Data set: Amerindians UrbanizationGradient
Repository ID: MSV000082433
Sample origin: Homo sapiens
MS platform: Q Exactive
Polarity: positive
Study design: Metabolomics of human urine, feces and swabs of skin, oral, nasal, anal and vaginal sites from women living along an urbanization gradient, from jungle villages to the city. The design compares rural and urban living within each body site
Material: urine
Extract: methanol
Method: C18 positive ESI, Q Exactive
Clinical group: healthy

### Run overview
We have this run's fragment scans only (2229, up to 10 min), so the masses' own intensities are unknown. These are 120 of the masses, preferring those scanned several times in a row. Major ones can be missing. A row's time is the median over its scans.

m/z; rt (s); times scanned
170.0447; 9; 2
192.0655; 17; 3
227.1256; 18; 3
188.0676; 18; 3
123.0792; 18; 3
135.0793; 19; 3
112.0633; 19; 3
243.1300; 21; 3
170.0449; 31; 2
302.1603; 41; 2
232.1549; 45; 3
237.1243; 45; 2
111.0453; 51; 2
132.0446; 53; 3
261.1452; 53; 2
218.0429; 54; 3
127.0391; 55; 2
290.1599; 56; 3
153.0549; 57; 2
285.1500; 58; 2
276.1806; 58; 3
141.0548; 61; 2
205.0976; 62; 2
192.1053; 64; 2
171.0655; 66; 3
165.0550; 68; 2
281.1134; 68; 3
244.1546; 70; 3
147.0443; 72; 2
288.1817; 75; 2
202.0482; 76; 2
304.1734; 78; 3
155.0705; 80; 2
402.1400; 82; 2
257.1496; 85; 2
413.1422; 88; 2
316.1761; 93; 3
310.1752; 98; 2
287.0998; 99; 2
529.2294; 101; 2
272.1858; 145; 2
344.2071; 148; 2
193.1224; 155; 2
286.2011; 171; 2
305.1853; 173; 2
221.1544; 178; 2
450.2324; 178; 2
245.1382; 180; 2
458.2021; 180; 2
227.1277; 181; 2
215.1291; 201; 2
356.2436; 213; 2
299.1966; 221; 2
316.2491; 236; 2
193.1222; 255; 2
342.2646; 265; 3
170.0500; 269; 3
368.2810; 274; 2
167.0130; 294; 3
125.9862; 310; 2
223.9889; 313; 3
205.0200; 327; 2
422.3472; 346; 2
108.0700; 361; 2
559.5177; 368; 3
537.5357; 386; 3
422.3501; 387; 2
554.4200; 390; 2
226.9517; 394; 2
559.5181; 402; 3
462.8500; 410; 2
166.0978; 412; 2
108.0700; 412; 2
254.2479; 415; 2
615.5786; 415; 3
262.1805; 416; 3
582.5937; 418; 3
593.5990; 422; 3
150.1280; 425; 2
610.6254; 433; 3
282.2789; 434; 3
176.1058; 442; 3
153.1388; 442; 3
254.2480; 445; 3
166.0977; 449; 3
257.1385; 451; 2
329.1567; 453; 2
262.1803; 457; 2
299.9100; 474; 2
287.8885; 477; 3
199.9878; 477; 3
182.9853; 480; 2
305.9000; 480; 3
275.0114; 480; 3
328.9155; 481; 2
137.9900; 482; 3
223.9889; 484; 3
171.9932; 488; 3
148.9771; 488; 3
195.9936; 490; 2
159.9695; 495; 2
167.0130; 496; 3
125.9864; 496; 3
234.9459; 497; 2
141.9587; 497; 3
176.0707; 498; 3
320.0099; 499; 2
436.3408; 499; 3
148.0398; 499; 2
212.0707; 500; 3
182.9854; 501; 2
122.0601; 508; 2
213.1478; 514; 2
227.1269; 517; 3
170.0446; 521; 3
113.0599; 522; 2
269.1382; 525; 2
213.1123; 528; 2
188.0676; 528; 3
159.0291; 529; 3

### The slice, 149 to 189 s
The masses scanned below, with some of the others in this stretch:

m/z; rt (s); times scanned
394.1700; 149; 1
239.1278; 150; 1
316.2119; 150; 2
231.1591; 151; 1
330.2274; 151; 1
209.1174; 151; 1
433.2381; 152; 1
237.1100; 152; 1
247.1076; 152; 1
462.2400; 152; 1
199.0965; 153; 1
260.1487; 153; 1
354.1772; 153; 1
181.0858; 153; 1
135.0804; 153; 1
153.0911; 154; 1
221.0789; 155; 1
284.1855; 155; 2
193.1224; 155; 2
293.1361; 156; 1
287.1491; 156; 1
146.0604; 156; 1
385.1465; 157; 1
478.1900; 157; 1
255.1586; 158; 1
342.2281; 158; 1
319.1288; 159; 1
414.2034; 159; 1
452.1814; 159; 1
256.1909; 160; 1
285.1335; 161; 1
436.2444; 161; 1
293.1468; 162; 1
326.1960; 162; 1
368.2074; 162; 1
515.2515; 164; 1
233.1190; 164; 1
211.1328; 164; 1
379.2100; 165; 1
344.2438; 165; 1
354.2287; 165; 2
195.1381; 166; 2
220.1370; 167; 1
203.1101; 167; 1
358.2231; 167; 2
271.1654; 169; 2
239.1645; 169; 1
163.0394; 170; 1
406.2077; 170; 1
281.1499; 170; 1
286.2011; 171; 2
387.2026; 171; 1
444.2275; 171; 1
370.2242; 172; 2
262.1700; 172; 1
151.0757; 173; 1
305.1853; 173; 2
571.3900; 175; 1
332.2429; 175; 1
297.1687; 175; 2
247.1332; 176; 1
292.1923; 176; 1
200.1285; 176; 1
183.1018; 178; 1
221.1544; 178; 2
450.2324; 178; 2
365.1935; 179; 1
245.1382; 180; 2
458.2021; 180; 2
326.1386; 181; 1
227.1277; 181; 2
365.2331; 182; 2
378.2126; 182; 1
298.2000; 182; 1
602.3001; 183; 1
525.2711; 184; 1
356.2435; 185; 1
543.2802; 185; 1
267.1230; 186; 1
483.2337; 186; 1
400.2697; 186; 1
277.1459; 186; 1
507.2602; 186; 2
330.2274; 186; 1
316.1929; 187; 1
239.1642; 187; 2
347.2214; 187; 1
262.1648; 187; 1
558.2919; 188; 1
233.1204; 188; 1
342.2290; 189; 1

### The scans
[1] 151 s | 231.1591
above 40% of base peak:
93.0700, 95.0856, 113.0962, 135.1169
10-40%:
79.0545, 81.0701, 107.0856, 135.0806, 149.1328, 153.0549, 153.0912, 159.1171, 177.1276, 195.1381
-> Assigned product ions: 177.1276 C12H17O+, 135.1169 C10H15+, 113.0962 C7H13O+, 95.0856 C7H11+, 93.0700 C7H9+, 81.0701 C6H9+. Likely formula C12H22O4 ([M+H]+, ion C12H23O4+). (p = 0.97)

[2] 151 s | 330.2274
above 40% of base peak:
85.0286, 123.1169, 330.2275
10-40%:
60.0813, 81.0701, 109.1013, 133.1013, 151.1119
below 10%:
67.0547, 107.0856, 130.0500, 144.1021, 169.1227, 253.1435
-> Peaks explained: 123.1169 C9H15+, 85.0286 C4H5O2+. acylcarnitine; CAR 10:1;O; C17H31NO5; [M+H]+.

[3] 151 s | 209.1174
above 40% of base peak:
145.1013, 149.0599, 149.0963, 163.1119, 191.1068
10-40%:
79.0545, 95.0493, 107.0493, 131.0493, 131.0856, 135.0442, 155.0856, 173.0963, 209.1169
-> Assigned ions: 191.1068 C12H15O2+, 163.1119 C11H15O+, 145.1013 C11H13+. Composition C12H17O3+; not identified further. (p = 1.00)

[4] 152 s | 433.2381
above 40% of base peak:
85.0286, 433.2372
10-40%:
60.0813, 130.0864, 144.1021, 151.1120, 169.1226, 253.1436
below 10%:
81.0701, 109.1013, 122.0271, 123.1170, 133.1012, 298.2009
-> Fragment formulas: 253.1436 C14H21O4+, 130.0864 C6H12NO2+, 85.0286 C4H5O2+. Likely formula C20H36N2O6S ([M+H]+, ion C20H37N2O6S+). (p = 0.93).
Structure candidates for C20H36N2O6S [M+H]+, most likely first:
  CCCCCC=CC(CC(=O)OC(CC(=O)[O-])C[N+](C)(C)C)SCC(N)C(=O)O (in silico): 0.14
  CCCCCC=CC(CC(=O)OC(CCC(=O)[O-])[N+](C)(C)C)SCC(N)C(=O)O (in silico): 0.03
  something else: 0.83

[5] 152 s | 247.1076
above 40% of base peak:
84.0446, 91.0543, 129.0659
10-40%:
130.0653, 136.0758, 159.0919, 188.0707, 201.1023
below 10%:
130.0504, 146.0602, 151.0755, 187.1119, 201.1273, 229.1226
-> Peaks explained: 188.0707 C11H10NO2+, 159.0919 C10H11N2+, 136.0758 C8H10NO+, 129.0659 C5H9N2O2+, 91.0543 C7H7+, 84.0446 C4H6NO+. Likely formula C13H14N2O3 ([M+H]+, ion C13H15N2O3+). (p = 0.84). Class: Carboxylic acids and derivatives.
Structure candidates, most likely first:
  Antineoplaston A10, O=C1CCC(NC(=O)Cc2ccccc2)C(=O)N1 as [M+H]+: 0.26
  Phenylacetylglutamine, NC(=O)CCC(NC(=O)Cc1ccccc1)C(=O)O as [M+H-H2O]+: 0.26
  something else: 0.48

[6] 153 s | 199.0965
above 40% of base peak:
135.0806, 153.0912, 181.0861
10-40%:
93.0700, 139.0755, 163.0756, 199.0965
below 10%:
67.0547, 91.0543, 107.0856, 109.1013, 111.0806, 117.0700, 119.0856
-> Fragment formulas: 181.0861 C10H13O3+, 153.0912 C9H13O2+, 135.0806 C9H11O+. Likely formula C10H14O4 ([M+H]+, ion C10H15O4+). (p = 0.98)

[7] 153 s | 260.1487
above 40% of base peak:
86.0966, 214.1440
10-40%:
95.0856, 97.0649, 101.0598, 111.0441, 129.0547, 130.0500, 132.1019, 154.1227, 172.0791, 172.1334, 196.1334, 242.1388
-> Peaks explained: 214.1440 C11H20NO3+, 196.1334 C11H18NO2+, 130.0500 C5H8NO3+, 86.0966 C5H12N+. Likely formula C12H21NO5 ([M+H]+, ion C12H22NO5+). (p = 0.97).
Structure candidates for C12H21NO5 [M+H]+, most likely first:
  6-[(1-carboxy-3-methylbutyl)amino]-6-oxohexanoic acid, CC(C)CC(NC(=O)CCCCC(=O)O)C(=O)O (in silico): 0.05
  CCC(C)C(NC(=O)CCCCC(=O)O)C(=O)O (in silico): 0.05
  something else: 0.90

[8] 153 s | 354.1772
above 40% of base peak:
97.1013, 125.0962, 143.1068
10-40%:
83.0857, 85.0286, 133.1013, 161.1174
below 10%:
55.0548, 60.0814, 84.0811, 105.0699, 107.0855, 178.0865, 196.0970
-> Likely formula C14H24O9 ([M+NH4]+, ion C14H28NO9+). (p = 0.98)

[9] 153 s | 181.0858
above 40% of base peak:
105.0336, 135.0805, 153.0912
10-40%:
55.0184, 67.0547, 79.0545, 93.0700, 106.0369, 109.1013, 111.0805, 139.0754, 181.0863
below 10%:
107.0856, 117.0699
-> Fragments: 153.0912 C9H13O2+, 139.0754 C8H11O2+, 135.0805 C9H11O+, 111.0805 C7H11O+, 105.0336 C7H5O+, 93.0700 C7H9+. Composition C10H13O3+; not identified further. (p = 1.00)

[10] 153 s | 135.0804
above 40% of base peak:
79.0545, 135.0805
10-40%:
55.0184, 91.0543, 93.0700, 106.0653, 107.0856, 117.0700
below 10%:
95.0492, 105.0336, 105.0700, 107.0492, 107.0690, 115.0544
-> Peaks explained: 79.0545 C6H7+, 55.0184 C3H3O+. Composition C9H11O+; not identified further. (p = 0.99)

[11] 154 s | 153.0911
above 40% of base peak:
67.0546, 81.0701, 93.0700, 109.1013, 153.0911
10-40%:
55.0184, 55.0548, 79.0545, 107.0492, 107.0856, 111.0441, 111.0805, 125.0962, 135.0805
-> Composition C9H13O2+; not identified further. (p = 1.00)

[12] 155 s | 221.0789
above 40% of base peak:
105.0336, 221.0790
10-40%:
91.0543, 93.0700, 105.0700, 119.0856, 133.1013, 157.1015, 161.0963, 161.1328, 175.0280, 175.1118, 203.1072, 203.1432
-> Likely formula C10H14O4 ([M+Na]+, ion C10H14NaO4+). This ion alone may not settle the call. (p = 0.90)

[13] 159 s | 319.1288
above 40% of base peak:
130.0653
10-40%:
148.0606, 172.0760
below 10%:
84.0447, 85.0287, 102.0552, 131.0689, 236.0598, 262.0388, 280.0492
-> Fragment formulas: 172.0760 C11H10NO+, 148.0606 C5H10NO4+, 130.0653 C9H8N+, 102.0552 C4H8NO2+, 85.0287 C4H5O2+, 84.0447 C4H6NO+. Likely 2-[3-(1H-indol-3-yl)propanoylamino]pentanedioic acid, O=C(O)CCC(NC(=O)CCc1c[nH]c2ccccc12)C(=O)O (C16H18N2O5, [M+H]+). (p = 0.74). Class: Carboxylic acids and derivatives.
Structure candidates for C16H18N2O5 [M+H]+, most likely first:
  2-[3-(1H-indol-3-yl)propanoylamino]pentanedioic acid, O=C(O)CCC(NC(=O)CCc1c[nH]c2ccccc12)C(=O)O: 0.74
  2-(3-indol-1-ylpropanoylamino)pentanedioic acid, O=C(O)CCC(NC(=O)CCn1ccc2ccccc21)C(=O)O: 0.04
  something else: 0.22

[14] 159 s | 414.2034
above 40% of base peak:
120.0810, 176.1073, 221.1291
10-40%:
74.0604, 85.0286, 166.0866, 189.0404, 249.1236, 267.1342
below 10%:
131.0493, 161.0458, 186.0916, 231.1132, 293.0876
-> Assigned product ions: 267.1342 C13H19N2O4+, 249.1236 C13H17N2O3+, 221.1291 C12H17N2O2+, 176.1073 C11H14NO+, 166.0866 C9H12NO2+, 120.0810 C8H10N+. [M+H]+ of C22H27N3O5; probably Phe-Thr-Phe, CC(O)C(NC(=O)C(N)Cc1ccccc1)C(=O)NC(Cc1ccccc1)C(=O)O or a near isomer. (p = 0.74)

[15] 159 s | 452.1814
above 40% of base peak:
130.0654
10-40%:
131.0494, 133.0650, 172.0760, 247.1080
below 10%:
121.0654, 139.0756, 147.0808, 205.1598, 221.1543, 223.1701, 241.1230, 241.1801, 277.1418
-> Low-mass fragments fit 130.0654 C9H8N+. Possible markers: 130.0654 (indole methylene). Formula candidates: C24H26N3O6+ 0.34. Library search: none.

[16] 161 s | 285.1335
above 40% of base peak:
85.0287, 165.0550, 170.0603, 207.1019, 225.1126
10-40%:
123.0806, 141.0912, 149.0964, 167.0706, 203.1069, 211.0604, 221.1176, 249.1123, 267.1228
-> Losses from the precursor: H2O to 267.1228, 2 H2O to 249.1123, C2H4O2 to 225.1126, C6H10O5 to 123.0806. Peaks explained: 225.1126 C12H17O4+, 207.1019 C12H15O3+, 165.0550 C9H9O3+, 85.0287 C4H5O2+. Likely formula C14H20O6 ([M+H]+, ion C14H21O6+). (p = 0.96).
Structure candidates for C14H20O6 [M+H]+, most likely first:
  Cc1c(CCCC(C)O)oc(CCC(=O)O)c1C(=O)O: 0.21
  something else: 0.79

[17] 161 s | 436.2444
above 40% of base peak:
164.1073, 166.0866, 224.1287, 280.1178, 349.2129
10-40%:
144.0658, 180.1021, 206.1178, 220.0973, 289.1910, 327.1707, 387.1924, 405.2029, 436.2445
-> Losses from the precursor: CH5N to 405.2029. Likely formula C22H33N3O6 ([M+H]+, ion C22H34N3O6+). This scan alone may not settle the call. (p = 0.83)

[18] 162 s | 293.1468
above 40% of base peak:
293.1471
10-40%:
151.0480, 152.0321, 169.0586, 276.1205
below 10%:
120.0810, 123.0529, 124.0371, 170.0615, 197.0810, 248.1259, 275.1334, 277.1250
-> Losses from the precursor: NH3 to 276.1205. Assigned ions: 276.1205 C13H19NNaO4+, 169.0586 C5H10N2NaO3+. A weak lead: FA 8:1 amide of glutamine, C13H22N2O4, [M+Na]+. (p = 0.57)

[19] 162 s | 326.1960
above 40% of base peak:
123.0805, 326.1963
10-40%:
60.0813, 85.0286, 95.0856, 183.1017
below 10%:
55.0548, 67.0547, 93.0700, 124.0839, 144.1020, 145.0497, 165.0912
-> Fragment formulas: 123.0805 C8H11O+, 85.0286 C4H5O2+. A weak lead: CAR 10:3;O, C17H27NO5, [M+H]+. (p = 0.58)

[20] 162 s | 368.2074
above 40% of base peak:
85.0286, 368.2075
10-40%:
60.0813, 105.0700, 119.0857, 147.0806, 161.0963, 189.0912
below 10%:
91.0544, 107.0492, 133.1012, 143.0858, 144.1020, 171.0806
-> Peaks explained: 189.0912 C12H13O2+, 119.0857 C9H11+, 85.0286 C4H5O2+. A weak lead: CAR 12:4;O2, C19H29NO6, [M+H]+. (p = 0.51)

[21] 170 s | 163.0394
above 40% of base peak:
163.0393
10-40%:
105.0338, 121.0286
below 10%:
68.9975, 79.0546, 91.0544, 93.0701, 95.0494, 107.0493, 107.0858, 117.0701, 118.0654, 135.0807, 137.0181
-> Fragment formulas: 121.0286 C7H5O2+, 105.0338 C7H5O+. Likely formula C9H6O3 ([M+H]+, ion C9H7O3+). (p = 0.95)

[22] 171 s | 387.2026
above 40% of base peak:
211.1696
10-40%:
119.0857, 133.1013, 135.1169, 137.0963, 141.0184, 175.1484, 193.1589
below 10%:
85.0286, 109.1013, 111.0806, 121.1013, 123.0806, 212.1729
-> Fragment formulas: 211.1696 C13H23O2+, 193.1589 C13H21O+, 175.1484 C13H19+, 137.0963 C9H13O+, 135.1169 C10H15+, 119.0857 C9H11+. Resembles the [M+H]+ spectrum of 2-Cyclohexen-1-one, 3-[3-(beta-D-glucopyranosyloxy)butyl]-2,4,4-trimethyl- (CC(CC=C1C(C)C(=O)CCC1(C)C)OC1OC(CO)C(O)C(O)C1O, m/z 373.2221); the precursor differs by +O -H2. Likely C19H30O8, observed as [M+H]+. Likely change: CH2 oxidized to a carbonyl. The formula is firmer than the structure.

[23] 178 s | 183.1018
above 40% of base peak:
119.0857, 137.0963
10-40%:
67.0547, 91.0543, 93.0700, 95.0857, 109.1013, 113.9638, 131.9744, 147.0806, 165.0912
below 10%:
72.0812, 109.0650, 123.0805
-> Level 3: related to the [M+H-H2O]+ ion of Sebacic acid, O=C(O)CCCCCCCCC(=O)O, with -H2 (-2.0157 Da). Ion formula C10H15O3+. Treat the relationship as a lead only.

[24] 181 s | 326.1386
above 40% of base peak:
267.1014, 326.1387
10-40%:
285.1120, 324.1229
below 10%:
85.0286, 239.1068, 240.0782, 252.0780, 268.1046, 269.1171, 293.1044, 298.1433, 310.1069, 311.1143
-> Peaks explained: 310.1069 C18H16NO4+, 298.1433 C18H20NO3+, 285.1120 C17H17O4+, 269.1171 C17H17O3+, 267.1014 C17H15O3+, 239.1068 C16H15O2+. Composition C19H20NO4+; not identified further. (p = 0.97)

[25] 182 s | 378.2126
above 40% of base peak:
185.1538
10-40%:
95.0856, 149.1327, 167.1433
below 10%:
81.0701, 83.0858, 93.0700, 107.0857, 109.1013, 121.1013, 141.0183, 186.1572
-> Assigned product ions: 185.1538 C11H21O2+, 167.1433 C11H19O+, 149.1327 C11H17+. Tentative composition C17H32NO8+. (p = 0.87)

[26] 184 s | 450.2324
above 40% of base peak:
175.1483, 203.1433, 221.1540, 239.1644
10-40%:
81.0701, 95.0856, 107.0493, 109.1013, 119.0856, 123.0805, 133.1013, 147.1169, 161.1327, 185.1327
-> Likely formula C20H32O10 ([M+NH4]+, ion C20H36NO10+). This scan alone may not settle the call. (p = 0.78)

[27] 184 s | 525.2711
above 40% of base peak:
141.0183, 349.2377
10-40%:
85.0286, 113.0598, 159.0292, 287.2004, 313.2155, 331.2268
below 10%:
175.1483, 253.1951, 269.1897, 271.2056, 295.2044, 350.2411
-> Losses from the precursor: C6H8O6 to 349.2377. Fragments: 349.2377 C21H33O4+, 141.0183 C6H5O4+. Tentatively CC12CC(=O)C3C(CCC4CC(O)CCC43C)C1CCC2C(=O)COC1OC(C(=O)O)C(O)C(O)C1O or a related isomer (C27H40O10, [M+H]+). (p = 0.51). Class: Steroids and steroid derivatives.
Structure candidates for C27H40O10 [M+H]+, most likely first:
  CC12CC(=O)C3C(CCC4CC(O)CCC43C)C1CCC2C(=O)COC1OC(C(=O)O)C(O)C(O)C1O: 0.28
  something else: 0.72

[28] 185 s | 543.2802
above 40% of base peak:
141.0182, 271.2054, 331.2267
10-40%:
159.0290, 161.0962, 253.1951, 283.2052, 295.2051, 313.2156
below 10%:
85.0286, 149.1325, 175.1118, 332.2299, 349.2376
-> Fragment formulas: 331.2267 C21H31O3+, 313.2156 C21H29O2+, 271.2054 C19H27O+, 141.0182 C6H5O4+. Likely formula C27H42O11 ([M+H]+, ion C27H43O11+). (p = 0.94).
Structure candidates for C27H42O11 [M+H]+, most likely first:
  CC12CCC(OC3OC(C(=O)O)C(O)C(O)C3O)CC1CCC1C2C(=O)CC2(C)C1CCC2(O)C(O)CO: 0.16
  Cortolone-3-glucuronide, CC12CC(OC3OC(C(=O)O)C(O)C(O)C3O)CCC1CCC1C2C(=O)CC2(C)C1CCC2(O)C(O)CO: 0.07
  CC12CCC(O)CC1CCC1C2C(O)CC2(C)C1CCC2(O)C(=O)COC1OC(C(=O)O)C(O)C(O)C1O: 0.04
  something else: 0.73

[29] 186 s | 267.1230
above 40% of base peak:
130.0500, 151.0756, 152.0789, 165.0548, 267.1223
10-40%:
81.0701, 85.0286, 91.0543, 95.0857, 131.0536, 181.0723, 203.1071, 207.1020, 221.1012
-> Losses from the precursor: C2H4O2 to 207.1020, CH2O2 + H2O to 203.1071. Assigned ions: 165.0548 C9H9O3+, 151.0756 C9H11O2+. Tentative composition C14H19O5+. (p = 0.61)

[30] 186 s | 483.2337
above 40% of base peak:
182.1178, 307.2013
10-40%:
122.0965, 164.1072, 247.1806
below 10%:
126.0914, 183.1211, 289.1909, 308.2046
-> Losses from the precursor: C6H8O6 to 307.2013. Low-mass fragments fit 122.0965 C8H12N+. No formula scored well. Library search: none.

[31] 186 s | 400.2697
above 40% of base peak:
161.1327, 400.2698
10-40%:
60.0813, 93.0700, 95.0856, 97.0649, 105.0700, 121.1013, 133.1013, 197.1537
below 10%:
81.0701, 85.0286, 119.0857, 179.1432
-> Peaks explained: 197.1537 C12H21O2+, 161.1327 C12H17+, 133.1013 C10H13+, 121.1013 C9H13+, 97.0649 C6H9O+, 60.0813 C3H10N+. A weak lead: CAR 14:2;O2, C21H37NO6, [M+H]+. (p = 0.59)

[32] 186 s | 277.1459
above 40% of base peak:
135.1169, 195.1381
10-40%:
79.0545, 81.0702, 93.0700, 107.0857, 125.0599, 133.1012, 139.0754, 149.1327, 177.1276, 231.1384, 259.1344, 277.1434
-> Losses from the precursor: H2O to 259.1344. Peaks explained: 195.1381 C12H19O2+, 135.1169 C10H15+. Tentative composition C16H21O4+. (p = 0.79)

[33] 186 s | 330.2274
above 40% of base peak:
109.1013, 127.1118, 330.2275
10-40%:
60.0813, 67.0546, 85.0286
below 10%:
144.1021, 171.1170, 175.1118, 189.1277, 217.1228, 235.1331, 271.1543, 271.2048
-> Peaks explained: 271.1543 C14H23O5+, 127.1118 C8H15O+, 109.1013 C8H13+, 85.0286 C4H5O2+, 67.0546 C5H7+, 60.0813 C3H10N+. Likely formula C17H31NO5 ([M+H]+, ion C17H32NO5+). (p = 0.88)

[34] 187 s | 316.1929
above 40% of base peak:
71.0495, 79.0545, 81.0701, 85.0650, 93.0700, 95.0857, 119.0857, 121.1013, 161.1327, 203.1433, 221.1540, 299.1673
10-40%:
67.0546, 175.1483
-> Losses from the precursor: NH3 to 299.1673. Assigned ions: 299.1673 C16H27O3S+, 161.1327 C12H17+, 119.0857 C9H11+, 93.0700 C7H9+. Tentative composition C16H30NO3S+. (p = 0.78)

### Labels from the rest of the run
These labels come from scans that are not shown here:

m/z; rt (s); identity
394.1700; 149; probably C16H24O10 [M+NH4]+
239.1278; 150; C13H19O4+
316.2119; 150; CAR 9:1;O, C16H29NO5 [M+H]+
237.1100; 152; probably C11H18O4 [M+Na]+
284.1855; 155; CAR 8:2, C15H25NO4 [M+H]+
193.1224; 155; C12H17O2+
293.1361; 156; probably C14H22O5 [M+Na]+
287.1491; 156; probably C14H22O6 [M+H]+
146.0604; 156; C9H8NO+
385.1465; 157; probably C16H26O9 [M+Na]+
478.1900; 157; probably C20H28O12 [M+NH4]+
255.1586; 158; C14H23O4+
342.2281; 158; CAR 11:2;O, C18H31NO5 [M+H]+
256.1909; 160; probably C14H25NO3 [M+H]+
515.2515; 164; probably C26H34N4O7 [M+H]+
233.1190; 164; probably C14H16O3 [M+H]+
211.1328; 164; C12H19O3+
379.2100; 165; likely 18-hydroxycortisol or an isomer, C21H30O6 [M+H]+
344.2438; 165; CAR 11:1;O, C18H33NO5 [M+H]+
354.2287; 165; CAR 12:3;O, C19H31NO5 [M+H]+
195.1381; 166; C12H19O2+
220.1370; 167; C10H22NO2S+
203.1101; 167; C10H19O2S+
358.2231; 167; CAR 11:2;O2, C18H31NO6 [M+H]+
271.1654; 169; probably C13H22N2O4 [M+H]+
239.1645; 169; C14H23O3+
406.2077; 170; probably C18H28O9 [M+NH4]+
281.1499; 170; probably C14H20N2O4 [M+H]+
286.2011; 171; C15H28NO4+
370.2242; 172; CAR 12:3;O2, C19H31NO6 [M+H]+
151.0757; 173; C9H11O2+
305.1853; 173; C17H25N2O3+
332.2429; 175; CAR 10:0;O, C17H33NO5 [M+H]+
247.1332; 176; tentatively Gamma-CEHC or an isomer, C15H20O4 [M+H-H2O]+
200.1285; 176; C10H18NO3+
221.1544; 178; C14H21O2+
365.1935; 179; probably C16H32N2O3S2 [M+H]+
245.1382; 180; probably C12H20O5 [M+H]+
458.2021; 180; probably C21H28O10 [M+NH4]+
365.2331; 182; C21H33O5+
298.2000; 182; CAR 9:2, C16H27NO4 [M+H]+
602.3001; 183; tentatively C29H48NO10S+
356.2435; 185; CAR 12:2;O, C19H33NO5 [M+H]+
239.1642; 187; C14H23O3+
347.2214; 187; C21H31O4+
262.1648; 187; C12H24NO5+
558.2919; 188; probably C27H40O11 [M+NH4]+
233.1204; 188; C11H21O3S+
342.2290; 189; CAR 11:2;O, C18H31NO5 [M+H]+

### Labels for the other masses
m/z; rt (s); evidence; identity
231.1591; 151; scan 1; probably C12H22O4 [M+H]+
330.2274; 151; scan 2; CAR 10:1;O, C17H31NO5 [M+H]+
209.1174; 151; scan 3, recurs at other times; C12H17O3+ (perhaps background, or a peak's tail)
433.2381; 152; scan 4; probably C20H36N2O6S [M+H]+
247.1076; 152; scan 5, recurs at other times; probably C13H14N2O3 [M+H]+ (perhaps background, or a peak's tail)
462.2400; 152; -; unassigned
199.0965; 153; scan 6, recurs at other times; probably C10H14O4 [M+H]+ (perhaps background, or a peak's tail)
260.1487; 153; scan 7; probably C12H21NO5 [M+H]+
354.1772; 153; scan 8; probably C14H24O9 [M+NH4]+
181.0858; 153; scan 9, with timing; probably [M+H-H2O]+ of the molecule that gives 221.0789 (C10H14O4)
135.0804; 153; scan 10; C9H11O+
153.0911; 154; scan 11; C9H13O2+
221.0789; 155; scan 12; probably C10H14O4 [M+Na]+
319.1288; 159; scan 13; likely 2-[3-(1H-indol-3-yl)propanoylamino]pentanedioic acid, C16H18N2O5 [M+H]+
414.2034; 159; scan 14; likely Phe-Thr-Phe or an isomer, C22H27N3O5 [M+H]+
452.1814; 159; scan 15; unassigned
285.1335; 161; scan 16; probably C14H20O6 [M+H]+
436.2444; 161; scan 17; probably C22H33N3O6 [M+H]+
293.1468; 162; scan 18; tentatively FA 8:1 amide of glutamine, C13H22N2O4 [M+Na]+
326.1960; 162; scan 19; tentatively CAR 10:3;O, C17H27NO5 [M+H]+
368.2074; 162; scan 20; tentatively CAR 12:4;O2, C19H29NO6 [M+H]+
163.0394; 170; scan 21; probably C9H6O3 [M+H]+
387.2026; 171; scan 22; probably C19H30O8 [M+H]+
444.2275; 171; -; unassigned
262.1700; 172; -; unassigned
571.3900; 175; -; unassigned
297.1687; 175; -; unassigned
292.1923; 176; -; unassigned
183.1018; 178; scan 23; C10H15O3+
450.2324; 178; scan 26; probably C20H32O10 [M+NH4]+
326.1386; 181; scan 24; C19H20NO4+
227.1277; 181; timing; probably [M+H-H2O]+ of the molecule that gives 245.1382 (C12H20O5)
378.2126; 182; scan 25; tentatively C17H32NO8+
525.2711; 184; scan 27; tentatively CC12CC(=O)C3C(CCC4CC(O)CCC43C)C1CCC2C(=O)COC1OC(C(=O)O)C(O)C(O)C1O or an isomer, C27H40O10 [M+H]+
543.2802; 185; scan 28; probably C27H42O11 [M+H]+
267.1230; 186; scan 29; tentatively C14H19O5+
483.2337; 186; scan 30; unassigned
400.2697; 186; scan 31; tentatively CAR 14:2;O2, C21H37NO6 [M+H]+
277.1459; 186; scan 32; tentatively C16H21O4+
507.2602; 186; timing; probably [M+H-2H2O]+ of the molecule that gives 543.2802 (C27H42O11)
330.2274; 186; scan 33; probably C17H31NO5 [M+H]+
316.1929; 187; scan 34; tentatively C16H30NO3S+

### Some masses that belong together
- At 155 s, 2 masses probably come from one molecule, C10H14O4: 221.0789 [M+Na]+ and 181.0858 [M+H-H2O]+.
- At 180 s, 2 masses probably come from one molecule, C12H20O5: 245.1382 [M+H]+ and 227.1277 [M+H-H2O]+.
- At 185 s, 2 masses probably come from one molecule, C27H42O11: 543.2802 [M+H]+ and 507.2602 [M+H-2H2O]+.